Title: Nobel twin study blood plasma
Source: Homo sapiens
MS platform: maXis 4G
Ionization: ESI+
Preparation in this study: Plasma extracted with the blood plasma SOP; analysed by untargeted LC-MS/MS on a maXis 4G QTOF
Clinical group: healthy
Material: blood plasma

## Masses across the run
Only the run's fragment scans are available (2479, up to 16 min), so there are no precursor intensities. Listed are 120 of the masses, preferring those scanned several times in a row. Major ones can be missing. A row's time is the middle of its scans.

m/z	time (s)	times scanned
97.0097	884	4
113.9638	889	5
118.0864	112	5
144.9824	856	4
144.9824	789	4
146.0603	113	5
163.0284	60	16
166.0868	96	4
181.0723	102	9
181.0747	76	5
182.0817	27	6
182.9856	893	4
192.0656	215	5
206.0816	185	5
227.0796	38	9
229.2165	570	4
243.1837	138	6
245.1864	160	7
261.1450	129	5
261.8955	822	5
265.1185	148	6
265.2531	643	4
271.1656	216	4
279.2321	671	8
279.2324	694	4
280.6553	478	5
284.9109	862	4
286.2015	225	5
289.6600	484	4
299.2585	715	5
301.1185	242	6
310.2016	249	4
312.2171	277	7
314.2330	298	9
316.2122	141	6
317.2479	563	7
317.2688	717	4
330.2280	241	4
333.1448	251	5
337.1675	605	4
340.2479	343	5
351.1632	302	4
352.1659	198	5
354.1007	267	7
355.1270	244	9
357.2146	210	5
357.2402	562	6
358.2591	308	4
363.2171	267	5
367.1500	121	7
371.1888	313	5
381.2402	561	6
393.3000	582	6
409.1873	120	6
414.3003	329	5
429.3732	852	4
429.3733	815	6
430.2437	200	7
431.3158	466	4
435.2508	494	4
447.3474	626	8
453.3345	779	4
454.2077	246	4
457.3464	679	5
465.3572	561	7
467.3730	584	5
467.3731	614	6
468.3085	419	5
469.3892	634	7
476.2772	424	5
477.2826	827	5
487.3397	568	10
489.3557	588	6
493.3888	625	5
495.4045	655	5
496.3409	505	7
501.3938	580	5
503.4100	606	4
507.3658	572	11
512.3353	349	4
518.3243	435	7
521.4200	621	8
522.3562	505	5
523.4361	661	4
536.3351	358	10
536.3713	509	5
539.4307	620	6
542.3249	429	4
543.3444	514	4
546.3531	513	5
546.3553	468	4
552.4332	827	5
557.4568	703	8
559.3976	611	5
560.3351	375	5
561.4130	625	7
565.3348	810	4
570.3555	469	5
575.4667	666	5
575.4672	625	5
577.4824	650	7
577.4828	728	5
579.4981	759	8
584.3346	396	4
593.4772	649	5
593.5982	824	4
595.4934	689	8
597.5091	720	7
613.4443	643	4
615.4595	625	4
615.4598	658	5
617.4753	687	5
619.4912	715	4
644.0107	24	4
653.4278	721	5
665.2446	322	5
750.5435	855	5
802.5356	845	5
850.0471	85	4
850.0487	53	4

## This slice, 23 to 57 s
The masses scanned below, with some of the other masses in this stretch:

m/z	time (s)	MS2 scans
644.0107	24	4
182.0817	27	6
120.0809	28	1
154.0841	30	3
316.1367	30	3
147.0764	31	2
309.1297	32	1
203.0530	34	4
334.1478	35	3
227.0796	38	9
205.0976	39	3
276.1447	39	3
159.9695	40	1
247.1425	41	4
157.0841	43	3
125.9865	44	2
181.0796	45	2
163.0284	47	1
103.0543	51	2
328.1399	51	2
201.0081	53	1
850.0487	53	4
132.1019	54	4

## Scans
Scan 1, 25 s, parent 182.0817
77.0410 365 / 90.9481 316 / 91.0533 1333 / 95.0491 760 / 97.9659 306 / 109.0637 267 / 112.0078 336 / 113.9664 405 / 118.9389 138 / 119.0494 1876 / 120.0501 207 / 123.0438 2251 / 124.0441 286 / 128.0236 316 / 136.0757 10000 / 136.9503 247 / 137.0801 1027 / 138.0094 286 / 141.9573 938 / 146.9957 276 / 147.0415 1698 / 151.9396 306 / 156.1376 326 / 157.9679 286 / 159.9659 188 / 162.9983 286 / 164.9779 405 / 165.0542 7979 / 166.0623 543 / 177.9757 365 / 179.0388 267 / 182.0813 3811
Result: [M+H]+, C9H11NO3, NC(Cc1ccc(O)cc1)C(=O)O, Tyrosine [level 2].
Peak assignments:
95.0491 C6H7O+
119.0494 C8H7O+
123.0438 C7H7O2+
136.0757 C8H10NO+
165.0542 C9H9O3+
182.0813 C9H12NO3+ (precursor)

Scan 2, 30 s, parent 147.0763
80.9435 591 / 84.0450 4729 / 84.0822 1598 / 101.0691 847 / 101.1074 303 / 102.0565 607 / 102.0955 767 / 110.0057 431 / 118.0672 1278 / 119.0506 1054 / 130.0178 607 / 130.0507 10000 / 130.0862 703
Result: [M+H]+ of Glutamine (C5H10N2O3); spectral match. N=C(O)CCC(N)C(=O)O.
Peak assignments:
84.0450 C4H6NO+
130.0507 C5H8NO3+

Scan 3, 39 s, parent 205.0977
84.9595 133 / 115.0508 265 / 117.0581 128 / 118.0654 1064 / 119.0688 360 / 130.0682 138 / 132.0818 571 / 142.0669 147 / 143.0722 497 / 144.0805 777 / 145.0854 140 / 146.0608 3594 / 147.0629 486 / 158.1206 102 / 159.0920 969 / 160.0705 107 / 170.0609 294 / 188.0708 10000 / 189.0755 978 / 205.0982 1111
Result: [M+H]+, C11H12N2O2, C(c1c[nH]c2ccccc12)C(N)C(=O)O, Tryptophan [level 2] Ambiguous: O=C(O)CNCc1c[nH]c2ccccc12 fits too.
Peak assignments:
115.0508 C4H7N2O2+
118.0654 C8H8N+
132.0818 C9H10N+
144.0805 C10H10N+
146.0608 C9H8NO+
159.0920 C10H11N2+
170.0609 C11H8NO+
188.0708 C11H10NO2+
205.0982 C11H13N2O2+ (precursor)

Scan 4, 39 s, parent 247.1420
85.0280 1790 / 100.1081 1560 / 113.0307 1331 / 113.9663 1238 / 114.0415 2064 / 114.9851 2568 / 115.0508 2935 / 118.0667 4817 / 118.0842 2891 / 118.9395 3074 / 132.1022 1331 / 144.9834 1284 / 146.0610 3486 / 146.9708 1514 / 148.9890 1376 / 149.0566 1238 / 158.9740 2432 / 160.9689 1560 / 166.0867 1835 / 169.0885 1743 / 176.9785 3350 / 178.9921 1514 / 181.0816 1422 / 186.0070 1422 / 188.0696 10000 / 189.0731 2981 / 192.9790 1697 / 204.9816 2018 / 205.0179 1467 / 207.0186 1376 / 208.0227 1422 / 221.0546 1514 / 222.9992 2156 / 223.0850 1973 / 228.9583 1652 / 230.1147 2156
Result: Losses from the precursor: NH3 to 230.1147, C3H9N to 188.0696. Low-mass fragments fit 132.1022 C6H14NO2+, 85.0280 C4H5O2+.

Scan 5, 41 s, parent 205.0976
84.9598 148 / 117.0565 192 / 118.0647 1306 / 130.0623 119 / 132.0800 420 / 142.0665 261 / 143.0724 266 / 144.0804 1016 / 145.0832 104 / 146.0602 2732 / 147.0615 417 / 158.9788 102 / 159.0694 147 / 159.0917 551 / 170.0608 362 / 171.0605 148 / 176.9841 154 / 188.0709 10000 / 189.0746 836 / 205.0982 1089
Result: Putatively Tryptophan (C11H12N2O2, [M+H]+): NC(Cc1c[nH]c2ccccc12)C(=O)O The spectrum does not separate it from O=C(O)CNCc1c[nH]c2ccccc12.
Peak assignments:
118.0647 C8H8N+
132.0800 C9H10N+
144.0804 C10H10N+
146.0602 C9H8NO+
159.0917 C10H11N2+
170.0608 C11H8NO+
188.0709 C11H10NO2+
205.0982 C11H13N2O2+ (precursor)

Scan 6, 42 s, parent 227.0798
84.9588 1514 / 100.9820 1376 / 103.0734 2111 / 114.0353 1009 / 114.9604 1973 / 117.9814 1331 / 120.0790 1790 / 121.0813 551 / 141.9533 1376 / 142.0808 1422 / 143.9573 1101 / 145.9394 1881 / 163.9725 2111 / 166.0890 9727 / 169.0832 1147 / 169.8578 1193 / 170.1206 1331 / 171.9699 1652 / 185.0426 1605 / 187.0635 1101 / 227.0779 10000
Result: Appears at about the same time as scan 3, and the two masses fit one molecule, C11H12N2O2, as [M+H]+ there and [M+Na]+ here. That would make the ion C11H12N2NaO2+.

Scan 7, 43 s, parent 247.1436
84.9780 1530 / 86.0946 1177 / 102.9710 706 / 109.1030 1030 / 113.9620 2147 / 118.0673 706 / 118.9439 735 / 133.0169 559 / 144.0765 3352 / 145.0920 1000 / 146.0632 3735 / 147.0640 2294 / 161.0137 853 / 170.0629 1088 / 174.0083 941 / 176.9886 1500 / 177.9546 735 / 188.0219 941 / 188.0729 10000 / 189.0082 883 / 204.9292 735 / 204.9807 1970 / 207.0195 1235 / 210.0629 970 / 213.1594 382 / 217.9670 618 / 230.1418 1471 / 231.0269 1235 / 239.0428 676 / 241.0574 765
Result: Best ion formula, uncertain: C14H19N2O2+. Much of the strong signal is not assigned to this ion.

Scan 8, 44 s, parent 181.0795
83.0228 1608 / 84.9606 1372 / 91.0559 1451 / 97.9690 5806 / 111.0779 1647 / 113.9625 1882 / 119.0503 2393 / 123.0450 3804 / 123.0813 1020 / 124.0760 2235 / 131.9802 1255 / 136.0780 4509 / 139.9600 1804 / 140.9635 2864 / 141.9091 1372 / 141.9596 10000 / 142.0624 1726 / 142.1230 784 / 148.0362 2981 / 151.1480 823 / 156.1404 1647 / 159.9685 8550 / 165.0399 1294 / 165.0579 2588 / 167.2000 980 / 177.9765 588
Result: Unknown.

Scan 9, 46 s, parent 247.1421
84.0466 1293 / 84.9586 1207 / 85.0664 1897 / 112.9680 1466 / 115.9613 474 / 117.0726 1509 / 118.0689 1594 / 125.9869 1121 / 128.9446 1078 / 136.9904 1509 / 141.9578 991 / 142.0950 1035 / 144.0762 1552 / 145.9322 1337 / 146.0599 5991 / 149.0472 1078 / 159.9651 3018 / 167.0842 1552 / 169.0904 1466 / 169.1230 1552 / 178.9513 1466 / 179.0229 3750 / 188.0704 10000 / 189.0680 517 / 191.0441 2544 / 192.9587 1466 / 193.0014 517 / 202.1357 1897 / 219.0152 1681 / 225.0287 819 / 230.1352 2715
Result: Low-mass fragments fit 169.1230 C10H17O2+.

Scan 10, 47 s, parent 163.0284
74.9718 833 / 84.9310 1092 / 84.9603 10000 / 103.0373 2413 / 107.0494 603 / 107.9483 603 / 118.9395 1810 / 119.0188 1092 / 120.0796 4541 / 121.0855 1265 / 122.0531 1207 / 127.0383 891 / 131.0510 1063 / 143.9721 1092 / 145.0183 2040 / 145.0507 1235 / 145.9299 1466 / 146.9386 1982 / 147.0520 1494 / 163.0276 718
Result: Losses from the precursor: H2O to 145.0183.

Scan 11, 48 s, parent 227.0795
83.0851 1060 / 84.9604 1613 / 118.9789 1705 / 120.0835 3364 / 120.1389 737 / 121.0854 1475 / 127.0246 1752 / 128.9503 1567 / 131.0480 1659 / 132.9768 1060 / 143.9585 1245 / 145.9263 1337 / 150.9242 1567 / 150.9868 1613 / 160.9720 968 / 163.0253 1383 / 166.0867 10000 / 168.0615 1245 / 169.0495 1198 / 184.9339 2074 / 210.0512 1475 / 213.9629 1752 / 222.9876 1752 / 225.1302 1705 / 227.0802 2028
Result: Comes out with scan 3, and the two masses fit one molecule, C11H12N2O2, as [M+H]+ there and [M+Na]+ here. That would make the ion C11H12N2NaO2+.

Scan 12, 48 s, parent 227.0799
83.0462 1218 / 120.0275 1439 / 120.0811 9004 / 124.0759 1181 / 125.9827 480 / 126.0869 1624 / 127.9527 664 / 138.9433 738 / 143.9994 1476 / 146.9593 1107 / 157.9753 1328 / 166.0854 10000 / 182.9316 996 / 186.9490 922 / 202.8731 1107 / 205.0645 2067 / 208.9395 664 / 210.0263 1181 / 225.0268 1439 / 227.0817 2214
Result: Elutes with scan 3, and the two masses fit one molecule, C11H12N2O2, as [M+H]+ there and [M+Na]+ here. Going by this scan only: Low-mass fragments fit 124.0759 C7H10NO+, 120.0811 C8H10N+. Commonly read as 120.0811 (phenylalanine immonium), though other structures fit.

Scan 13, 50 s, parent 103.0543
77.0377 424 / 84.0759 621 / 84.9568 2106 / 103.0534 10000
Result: Best ion formula, uncertain: C8H7+.

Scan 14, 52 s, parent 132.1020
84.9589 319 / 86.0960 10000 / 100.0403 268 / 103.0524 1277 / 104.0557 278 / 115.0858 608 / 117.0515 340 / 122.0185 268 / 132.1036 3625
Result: [M+H]+ of C6H13NO2; a weak lead is Leucine, CC(C)CC(N)C(=O)O or something close to it. (p = 0.60). Likely class: Carboxylic acids and derivatives.
Peak assignments:
86.0960 C5H12N+

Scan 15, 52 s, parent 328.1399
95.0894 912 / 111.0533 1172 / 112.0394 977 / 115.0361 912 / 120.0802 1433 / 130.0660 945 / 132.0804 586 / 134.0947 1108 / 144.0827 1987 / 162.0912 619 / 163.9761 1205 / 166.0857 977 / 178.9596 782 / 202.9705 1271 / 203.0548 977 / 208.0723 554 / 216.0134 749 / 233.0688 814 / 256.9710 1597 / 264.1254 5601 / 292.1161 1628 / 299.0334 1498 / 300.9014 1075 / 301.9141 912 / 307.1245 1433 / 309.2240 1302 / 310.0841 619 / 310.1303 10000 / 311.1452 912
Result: Likely formula C15H21NO7 ([M+H]+, ion C15H22NO7+).

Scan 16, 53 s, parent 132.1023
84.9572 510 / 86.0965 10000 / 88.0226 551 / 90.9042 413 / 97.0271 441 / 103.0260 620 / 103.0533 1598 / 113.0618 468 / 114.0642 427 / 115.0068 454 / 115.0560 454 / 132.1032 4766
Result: [M+H]+ of C6H13NO2; a weak lead is Leucine, CC(C)CC(N)C(=O)O or something close to it. A better scan would help confirm this. (p = 0.56).
Peak assignments:
86.0965 C5H12N+
132.1032 C6H14NO2+ (precursor)

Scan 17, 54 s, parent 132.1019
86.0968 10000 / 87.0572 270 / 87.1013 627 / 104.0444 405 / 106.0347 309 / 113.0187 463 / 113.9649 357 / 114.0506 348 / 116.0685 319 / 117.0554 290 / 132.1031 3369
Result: Likely formula C6H13NO2 ([M+H]+, ion C6H14NO2+). (p = 0.93). Likely class: Carboxylic acids and derivatives. A better scan would help confirm this.
Peak assignments:
86.0968 C5H12N+
132.1031 C6H14NO2+ (precursor)
Structure candidates for C6H13NO2 [M+H]+, most likely first:
Leucine, CC(C)CC(N)C(=O)O (0.45)
2-(propylamino)propanoic acid, CCCNC(C)C(=O)O (0.04)
2-(propan-2-ylamino)propanoic acid, CC(C)NC(C)C(=O)O (0.03)
not listed (0.48)

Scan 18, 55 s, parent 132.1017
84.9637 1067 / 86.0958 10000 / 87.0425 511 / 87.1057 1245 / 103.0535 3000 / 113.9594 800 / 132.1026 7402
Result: [M+H]+ of C6H13NO2; a weak lead is Leucine, CC(C)CC(N)C(=O)O or something close to it. (p = 0.59).
Peak assignments:
86.0958 C5H12N+
132.1026 C6H14NO2+ (precursor)

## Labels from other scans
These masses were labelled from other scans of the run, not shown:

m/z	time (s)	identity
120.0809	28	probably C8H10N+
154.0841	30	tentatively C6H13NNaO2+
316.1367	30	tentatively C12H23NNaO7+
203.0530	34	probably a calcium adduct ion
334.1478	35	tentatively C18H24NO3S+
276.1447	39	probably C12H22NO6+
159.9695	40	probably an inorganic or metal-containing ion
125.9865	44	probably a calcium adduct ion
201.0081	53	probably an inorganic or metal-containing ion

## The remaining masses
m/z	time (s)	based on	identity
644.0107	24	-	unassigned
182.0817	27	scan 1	putatively Tyrosine, C9H11NO3 [M+H]+
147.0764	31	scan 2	putatively Glutamine, C5H10N2O3 [M+H]+
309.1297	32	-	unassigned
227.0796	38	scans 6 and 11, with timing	probably [M+Na]+ of the molecule that gives 205.0976 (putatively Tryptophan or an isomer)
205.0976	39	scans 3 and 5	putatively Tryptophan or an isomer, C11H12N2O2 [M+H]+
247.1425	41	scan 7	tentatively C14H19N2O2+ (the spectrum may be mixed)
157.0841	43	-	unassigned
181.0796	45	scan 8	unassigned
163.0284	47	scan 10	unassigned
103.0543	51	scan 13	tentatively C8H7+
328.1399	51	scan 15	probably C15H21NO7 [M+H]+
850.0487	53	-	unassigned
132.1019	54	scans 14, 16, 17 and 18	tentatively Leucine or an isomer, C6H13NO2 [M+H]+

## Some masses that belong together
- At 39 s, 2 masses probably come from one molecule, putatively Tryptophan or an isomer (C11H12N2O2): 205.0976 [M+H]+ and 227.0796 [M+Na]+.